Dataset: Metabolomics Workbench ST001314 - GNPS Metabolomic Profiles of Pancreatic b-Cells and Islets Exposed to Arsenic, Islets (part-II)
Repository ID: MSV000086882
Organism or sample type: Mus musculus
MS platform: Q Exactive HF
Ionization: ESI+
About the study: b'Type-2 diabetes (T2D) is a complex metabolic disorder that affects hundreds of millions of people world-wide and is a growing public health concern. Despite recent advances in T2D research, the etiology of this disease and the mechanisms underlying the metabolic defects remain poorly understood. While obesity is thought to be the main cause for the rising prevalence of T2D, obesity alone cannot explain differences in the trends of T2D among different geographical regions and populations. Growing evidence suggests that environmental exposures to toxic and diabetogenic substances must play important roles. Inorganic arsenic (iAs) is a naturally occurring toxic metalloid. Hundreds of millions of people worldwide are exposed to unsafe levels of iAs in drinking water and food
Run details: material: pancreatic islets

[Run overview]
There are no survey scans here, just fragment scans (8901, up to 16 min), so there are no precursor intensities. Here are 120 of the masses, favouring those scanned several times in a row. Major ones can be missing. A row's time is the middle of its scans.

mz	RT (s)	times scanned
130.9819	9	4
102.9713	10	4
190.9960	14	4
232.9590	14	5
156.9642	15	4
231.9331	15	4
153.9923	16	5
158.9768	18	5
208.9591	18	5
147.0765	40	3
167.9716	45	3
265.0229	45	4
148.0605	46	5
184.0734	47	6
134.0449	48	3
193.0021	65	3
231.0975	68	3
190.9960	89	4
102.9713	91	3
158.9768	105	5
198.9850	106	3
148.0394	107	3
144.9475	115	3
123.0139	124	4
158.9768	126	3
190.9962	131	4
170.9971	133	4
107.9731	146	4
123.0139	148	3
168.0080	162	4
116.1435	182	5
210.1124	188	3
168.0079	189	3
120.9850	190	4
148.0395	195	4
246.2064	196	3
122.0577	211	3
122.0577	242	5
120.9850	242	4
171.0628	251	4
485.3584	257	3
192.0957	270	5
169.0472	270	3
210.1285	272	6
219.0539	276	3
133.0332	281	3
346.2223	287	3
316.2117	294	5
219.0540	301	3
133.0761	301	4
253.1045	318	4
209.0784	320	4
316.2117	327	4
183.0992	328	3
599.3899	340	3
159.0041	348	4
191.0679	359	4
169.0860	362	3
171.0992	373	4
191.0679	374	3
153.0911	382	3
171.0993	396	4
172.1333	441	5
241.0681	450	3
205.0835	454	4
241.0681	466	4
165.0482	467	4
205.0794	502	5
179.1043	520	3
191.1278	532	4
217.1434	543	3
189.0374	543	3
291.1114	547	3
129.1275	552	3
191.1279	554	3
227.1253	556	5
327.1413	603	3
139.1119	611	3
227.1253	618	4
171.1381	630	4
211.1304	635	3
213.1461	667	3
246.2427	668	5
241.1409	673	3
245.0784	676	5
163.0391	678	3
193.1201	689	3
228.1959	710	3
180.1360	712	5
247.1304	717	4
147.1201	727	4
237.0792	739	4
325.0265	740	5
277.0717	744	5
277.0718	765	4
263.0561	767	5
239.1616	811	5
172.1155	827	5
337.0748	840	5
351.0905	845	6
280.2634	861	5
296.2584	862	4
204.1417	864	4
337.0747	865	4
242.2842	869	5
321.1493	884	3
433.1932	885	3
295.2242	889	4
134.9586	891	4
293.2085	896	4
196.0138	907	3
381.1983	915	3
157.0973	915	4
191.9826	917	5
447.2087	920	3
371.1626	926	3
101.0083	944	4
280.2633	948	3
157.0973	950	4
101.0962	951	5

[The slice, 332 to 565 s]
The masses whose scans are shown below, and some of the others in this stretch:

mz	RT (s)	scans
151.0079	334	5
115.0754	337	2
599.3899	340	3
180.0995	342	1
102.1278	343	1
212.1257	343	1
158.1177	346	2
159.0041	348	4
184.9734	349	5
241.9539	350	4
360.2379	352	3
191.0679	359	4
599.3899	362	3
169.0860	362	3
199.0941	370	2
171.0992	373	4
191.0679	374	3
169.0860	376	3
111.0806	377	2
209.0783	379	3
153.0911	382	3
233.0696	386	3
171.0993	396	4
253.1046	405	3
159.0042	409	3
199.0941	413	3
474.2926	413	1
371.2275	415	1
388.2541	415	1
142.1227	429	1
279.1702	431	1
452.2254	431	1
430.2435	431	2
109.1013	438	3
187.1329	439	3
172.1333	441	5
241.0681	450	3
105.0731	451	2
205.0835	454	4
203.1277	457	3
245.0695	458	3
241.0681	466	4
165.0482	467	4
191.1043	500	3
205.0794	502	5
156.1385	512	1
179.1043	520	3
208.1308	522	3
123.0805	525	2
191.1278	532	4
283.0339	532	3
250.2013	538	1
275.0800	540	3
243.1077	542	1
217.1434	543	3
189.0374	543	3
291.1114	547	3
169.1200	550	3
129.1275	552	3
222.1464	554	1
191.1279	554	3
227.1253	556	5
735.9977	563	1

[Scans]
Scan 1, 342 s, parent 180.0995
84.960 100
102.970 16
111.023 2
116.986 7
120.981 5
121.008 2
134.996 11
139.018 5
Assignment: Composition C8H15NNaO2+; not identified further. Another ion of the same compound would help confirm this. Much of the strong signal is not assigned to this ion.

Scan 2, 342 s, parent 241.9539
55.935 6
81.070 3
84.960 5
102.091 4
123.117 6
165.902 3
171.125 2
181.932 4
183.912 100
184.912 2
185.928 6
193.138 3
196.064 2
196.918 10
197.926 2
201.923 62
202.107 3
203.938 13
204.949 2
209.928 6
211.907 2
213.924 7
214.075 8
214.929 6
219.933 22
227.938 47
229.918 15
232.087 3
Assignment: Likely inorganic or metal-containing ion. Estimated probability 0.80.

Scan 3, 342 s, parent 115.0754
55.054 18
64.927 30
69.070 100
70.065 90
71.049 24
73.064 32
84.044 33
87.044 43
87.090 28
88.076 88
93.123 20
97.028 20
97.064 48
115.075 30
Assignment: Mass differences fit H2O to 97.064, C2H4 to 87.044, C2H2O to 73.064, CH2O2 to 69.070.

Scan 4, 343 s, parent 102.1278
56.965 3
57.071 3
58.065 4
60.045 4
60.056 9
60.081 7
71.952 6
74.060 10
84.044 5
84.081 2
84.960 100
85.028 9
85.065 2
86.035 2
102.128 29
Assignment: Composition C6H16N+; not identified further. Much of the strong signal is not assigned to this ion.

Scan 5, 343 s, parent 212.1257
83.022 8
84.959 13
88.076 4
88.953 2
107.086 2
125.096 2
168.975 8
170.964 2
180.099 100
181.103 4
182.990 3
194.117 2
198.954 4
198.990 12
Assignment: Mass differences fit CH4O to 180.099. Ranked ion formulas (unconfirmed): C9H19NNaO3+, score 0.09.

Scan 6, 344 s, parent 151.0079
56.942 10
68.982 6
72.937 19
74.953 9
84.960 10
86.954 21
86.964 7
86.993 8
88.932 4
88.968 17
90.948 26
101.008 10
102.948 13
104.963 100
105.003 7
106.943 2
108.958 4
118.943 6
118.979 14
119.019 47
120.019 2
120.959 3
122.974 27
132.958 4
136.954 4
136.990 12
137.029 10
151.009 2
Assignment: Likely inorganic or metal-containing ion. Estimated probability 0.80.

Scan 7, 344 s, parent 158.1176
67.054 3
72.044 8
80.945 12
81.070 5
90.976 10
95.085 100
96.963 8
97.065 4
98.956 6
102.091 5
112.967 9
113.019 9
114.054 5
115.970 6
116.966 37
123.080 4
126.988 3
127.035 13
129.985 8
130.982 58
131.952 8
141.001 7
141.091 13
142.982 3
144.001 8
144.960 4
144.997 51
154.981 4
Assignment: C8H16NO2+; most likely C8H12O2 as [M+NH4]+. No structure assigned.

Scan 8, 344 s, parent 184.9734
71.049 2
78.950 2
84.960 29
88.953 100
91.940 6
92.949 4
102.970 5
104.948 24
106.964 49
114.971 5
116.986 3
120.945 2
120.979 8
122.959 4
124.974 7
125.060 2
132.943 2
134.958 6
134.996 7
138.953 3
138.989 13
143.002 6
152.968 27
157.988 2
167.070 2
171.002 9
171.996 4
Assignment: Likely inorganic or metal-containing ion. Estimated probability 0.80.

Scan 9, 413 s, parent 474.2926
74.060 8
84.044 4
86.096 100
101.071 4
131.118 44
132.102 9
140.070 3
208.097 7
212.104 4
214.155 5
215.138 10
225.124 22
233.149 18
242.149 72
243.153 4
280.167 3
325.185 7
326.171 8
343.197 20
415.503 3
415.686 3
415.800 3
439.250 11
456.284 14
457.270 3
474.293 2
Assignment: C21H40N5O7+; most likely C21H39N5O7 as [M+H]+. No structure assigned. Estimated probability 0.99.
Assigned peaks: 74.060 C3H8NO+; 86.096 C5H12N+; 131.118 C6H15N2O+; 132.102 C6H14NO2+; 208.097 C11H14NO3+; 214.155 C10H20N3O2+; 215.138 C10H19N2O3+; 225.124 C11H17N2O3+; 233.149 C10H21N2O4+; 242.149 C11H20N3O3+; 326.171 C15H24N3O5+; 343.197 C15H27N4O5+; 474.293 C21H40N5O7+ (precursor)

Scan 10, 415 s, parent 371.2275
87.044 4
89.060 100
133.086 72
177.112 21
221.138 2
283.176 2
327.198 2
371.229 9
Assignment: Composition C16H35O9+; not identified further. Estimated probability 0.99.
Assigned peaks: 89.060 C4H9O2+; 133.086 C6H13O3+; 177.112 C8H17O4+; 371.229 C16H35O9+ (precursor)

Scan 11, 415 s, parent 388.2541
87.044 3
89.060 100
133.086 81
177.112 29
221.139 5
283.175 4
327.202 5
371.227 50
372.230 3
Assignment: Octaethylene glycol, OCCOCCOCCOCCOCCOCCOCCOCCO; C16H34O9, [M+NH4]+. No standard was run. Estimated probability 0.91. Class: Organooxygen compounds.
Possible structures for C16H34O9 [M+NH4]+ (probability): Octaethylene glycol, OCCOCCOCCOCCOCCOCCOCCOCCO 0.91; not listed 0.09
Assigned peaks: 89.060 C4H9O2+ (*CCOCCO); 133.086 C6H13O3+ (*CCOCCOCCO); 177.112 C8H17O4+ (*CCOCCOCCOCCO); 283.175 C12H27O7+ (*OCCOCCOCCOCCOCCOCCO); 327.202 C14H31O8+ (*OCCOCCOCCOCCOCCOCCOCCO); 371.227 C16H35O9+

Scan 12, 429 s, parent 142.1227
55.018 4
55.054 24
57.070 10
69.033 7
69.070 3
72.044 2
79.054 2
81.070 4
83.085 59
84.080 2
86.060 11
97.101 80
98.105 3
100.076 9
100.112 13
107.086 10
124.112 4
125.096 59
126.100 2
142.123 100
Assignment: Composition C8H16NO+; not identified further. Estimated probability 1.00.
Assigned peaks: 55.018 C3H3O+; 55.054 C4H7+; 57.070 C4H9+; 69.033 C4H5O+; 81.070 C6H9+; 83.085 C6H11+; 86.060 C4H8NO+; 97.101 C7H13+; 100.076 C5H10NO+; 100.112 C6H14N+; 107.086 C8H11+; 124.112 C8H14N+; 125.096 C8H13O+; 142.123 C8H16NO+ (precursor)

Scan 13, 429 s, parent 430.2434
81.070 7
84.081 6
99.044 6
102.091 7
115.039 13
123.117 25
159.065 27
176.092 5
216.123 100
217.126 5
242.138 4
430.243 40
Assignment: Composition C21H36NO8+; not identified further. Estimated probability 0.99.
Assigned peaks: 81.070 C6H9+; 84.081 C5H10N+; 99.044 C5H7O2+; 102.091 C5H12NO+; 115.039 C5H7O3+; 123.117 C9H15+; 159.065 C7H11O4+; 176.092 C7H14NO4+; 216.123 C10H18NO4+; 242.138 C12H20NO4+; 430.243 C21H36NO8+ (precursor)

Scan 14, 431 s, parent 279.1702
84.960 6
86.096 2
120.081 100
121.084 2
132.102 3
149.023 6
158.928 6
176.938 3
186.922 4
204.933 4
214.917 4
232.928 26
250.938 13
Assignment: C15H23N2O3+; most likely C15H22N2O3 as [M+H]+. No structure assigned. Estimated probability 0.97.
Possible structures for C15H22N2O3 [M+H]+ (probability): H-Phe-Leu-OH, CC(C)CC(NC(=O)C(N)Cc1ccccc1)C(=O)O 0.11; Phenylalanylisoleucine, CCC(C)C(NC(=O)C(N)Cc1ccccc1)C(=O)O 0.07; not listed 0.82
Assigned peaks: 120.081 C8H10N+; 149.023 C8H5O3+

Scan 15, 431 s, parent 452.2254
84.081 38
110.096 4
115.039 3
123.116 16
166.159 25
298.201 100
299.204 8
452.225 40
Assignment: Tentatively COC(=O)CCC(=O)OCCN1C(C)(C)CC(OC(=O)CCC(=O)OC)CC1(C)C (C21H35NO8, [M+Na]+). Estimated probability 0.52.
Possible structures for C21H35NO8 [M+Na]+ (probability): COC(=O)CCC(=O)OCCN1C(C)(C)CC(OC(=O)CCC(=O)OC)CC1(C)C 0.52; not listed 0.48
Assigned peaks: 84.081 C5H10N+; 123.116 C9H15+; 166.159 C11H20N+; 298.201 C16H28NO4+; 452.225 C21H35NNaO8+ (precursor)

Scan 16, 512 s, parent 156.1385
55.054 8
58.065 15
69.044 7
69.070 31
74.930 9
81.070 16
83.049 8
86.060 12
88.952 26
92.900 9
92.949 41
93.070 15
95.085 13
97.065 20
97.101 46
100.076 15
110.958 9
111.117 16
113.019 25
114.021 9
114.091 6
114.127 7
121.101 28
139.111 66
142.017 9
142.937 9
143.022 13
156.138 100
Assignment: Ion formula probably C9H18NO+. Estimated probability 0.90.
Assigned peaks: 55.054 C4H7+; 58.065 C3H8N+; 69.070 C5H9+; 81.070 C6H9+; 83.049 C5H7O+; 86.060 C4H8NO+; 93.070 C7H9+; 95.085 C7H11+; 97.065 C6H9O+; 97.101 C7H13+; 100.076 C5H10NO+; 111.117 C8H15+; 114.091 C6H12NO+; 114.127 C7H16N+; 121.101 C9H13+; 139.111 C9H15O+; 156.138 C9H18NO+ (precursor)

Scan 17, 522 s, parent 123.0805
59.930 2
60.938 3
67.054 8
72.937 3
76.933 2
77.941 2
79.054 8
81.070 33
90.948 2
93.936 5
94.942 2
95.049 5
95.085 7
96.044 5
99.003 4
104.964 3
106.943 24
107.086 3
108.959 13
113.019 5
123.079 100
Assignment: C8H11O+; most likely C8H10O as [M+H]+. No structure assigned. Estimated probability 0.92.
Possible structures for C8H10O [M+H]+ (probability): 4-Ethylphenol, CCc1ccc(O)cc1 0.45; 2-Ethylphenol, CCc1ccccc1O 0.06; 2-Phenylethanol, OCCc1ccccc1 0.04; not listed 0.45
Assigned peaks: 67.054 C5H7+; 79.054 C6H7+; 81.070 C6H9+; 95.049 C6H7O+; 95.085 C7H11+; 123.079 C8H11O+ (precursor)

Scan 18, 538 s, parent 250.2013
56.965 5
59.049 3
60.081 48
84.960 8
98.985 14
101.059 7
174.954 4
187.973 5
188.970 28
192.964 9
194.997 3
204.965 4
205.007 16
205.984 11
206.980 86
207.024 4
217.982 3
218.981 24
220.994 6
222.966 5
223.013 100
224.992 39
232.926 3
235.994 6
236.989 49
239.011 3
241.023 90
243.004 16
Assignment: Not annotated.

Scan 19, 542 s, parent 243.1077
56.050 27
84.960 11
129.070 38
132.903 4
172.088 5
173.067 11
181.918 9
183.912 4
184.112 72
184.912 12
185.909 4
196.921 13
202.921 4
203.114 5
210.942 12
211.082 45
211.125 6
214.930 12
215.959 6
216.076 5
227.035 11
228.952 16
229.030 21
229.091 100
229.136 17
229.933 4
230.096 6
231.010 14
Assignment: Mass differences fit CH4O to 211.082.

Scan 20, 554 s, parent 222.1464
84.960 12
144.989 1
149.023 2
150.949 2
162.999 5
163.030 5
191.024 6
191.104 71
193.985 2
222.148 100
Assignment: Ion formula probably C11H21NNaO2+. Estimated probability 0.68.
Assigned peaks: 191.104 C10H16NaO2+; 222.148 C11H21NNaO2+ (precursor)

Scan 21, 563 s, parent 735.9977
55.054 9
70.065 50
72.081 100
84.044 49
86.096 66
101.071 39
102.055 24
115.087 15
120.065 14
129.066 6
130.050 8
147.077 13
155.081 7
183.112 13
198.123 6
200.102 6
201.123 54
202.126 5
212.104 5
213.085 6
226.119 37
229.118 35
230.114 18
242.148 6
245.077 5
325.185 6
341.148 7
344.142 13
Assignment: Not annotated.

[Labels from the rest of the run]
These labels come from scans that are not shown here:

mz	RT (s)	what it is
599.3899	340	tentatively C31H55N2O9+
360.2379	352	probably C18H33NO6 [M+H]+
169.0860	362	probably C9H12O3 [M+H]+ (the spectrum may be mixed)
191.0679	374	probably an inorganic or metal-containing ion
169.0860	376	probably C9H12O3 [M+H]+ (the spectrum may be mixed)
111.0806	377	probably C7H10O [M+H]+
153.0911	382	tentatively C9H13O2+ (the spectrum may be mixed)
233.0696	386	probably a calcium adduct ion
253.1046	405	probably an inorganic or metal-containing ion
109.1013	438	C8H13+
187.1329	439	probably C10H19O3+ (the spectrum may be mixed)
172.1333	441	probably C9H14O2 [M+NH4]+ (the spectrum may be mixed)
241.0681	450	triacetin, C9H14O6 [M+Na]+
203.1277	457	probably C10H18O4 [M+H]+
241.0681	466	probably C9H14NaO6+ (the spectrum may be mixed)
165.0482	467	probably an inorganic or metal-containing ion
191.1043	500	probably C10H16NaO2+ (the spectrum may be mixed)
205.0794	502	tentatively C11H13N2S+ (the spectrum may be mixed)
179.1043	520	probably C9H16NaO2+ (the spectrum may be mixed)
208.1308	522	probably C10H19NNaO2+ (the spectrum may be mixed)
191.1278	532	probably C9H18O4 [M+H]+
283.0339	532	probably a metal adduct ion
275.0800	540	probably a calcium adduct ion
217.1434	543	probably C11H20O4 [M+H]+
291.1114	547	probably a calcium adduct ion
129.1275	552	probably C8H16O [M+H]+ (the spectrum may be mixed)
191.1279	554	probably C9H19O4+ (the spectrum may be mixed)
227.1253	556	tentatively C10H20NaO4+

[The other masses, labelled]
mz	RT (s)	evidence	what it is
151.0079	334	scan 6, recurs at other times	probably an inorganic or metal-containing ion (perhaps background, or a peak's tail)
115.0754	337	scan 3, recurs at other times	unknown (perhaps background, or a peak's tail)
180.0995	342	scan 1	probably C8H15NNaO2+ (the spectrum may be mixed)
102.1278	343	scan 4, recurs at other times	probably C6H16N+ (the spectrum may be mixed) (perhaps background, or a peak's tail)
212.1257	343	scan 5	unknown
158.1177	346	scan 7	probably C8H12O2 [M+NH4]+
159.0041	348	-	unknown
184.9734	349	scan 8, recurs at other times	probably an inorganic or metal-containing ion (perhaps background, or a peak's tail)
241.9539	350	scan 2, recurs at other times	probably an inorganic or metal-containing ion (perhaps background, or a peak's tail)
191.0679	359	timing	probably [M+Na]+ of the molecule that gives 169.0860 (C9H12O3)
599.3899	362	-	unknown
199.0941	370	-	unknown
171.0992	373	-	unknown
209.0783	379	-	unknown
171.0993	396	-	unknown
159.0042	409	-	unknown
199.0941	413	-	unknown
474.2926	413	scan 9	probably C21H39N5O7 [M+H]+
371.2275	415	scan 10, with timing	probably [M+H]+ of the molecule that gives 388.2541 (Octaethylene glycol), usually a lab contaminant
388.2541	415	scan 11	Octaethylene glycol, C16H34O9 [M+NH4]+, usually a lab contaminant
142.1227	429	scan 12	C8H16NO+
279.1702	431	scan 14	probably C15H22N2O3 [M+H]+
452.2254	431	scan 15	tentatively COC(=O)CCC(=O)OCCN1C(C)(C)CC(OC(=O)CCC(=O)OC)CC1(C)C, C21H35NO8 [M+Na]+, usually a lab contaminant
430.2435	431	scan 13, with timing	probably [M+H]+ of the molecule that gives 452.2254 (C21H35NO8), usually a lab contaminant
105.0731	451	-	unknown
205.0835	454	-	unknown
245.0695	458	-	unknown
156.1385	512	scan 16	tentatively C9H18NO+
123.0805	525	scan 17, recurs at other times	probably C8H10O [M+H]+ (perhaps background, or a peak's tail)
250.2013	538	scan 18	unknown
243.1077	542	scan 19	unknown
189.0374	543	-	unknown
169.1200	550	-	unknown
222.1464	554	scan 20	tentatively C11H21NNaO2+
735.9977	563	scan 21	unknown

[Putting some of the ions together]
- At 362 s, 2 masses probably come from one molecule, C9H12O3: 169.0860 [M+H]+ and 191.0679 [M+Na]+.
- At 415 s, 2 masses probably come from one molecule, Octaethylene glycol (C16H34O9), usually a lab contaminant: 388.2541 [M+NH4]+ and 371.2275 [M+H]+.
- At 431 s, 2 masses probably come from one molecule, tentatively COC(=O)CCC(=O)OCCN1C(C)(C)CC(OC(=O)CCC(=O)OC)CC1(C)C (C21H35NO8), usually a lab contaminant: 452.2254 [M+Na]+ and 430.2435 [M+H]+.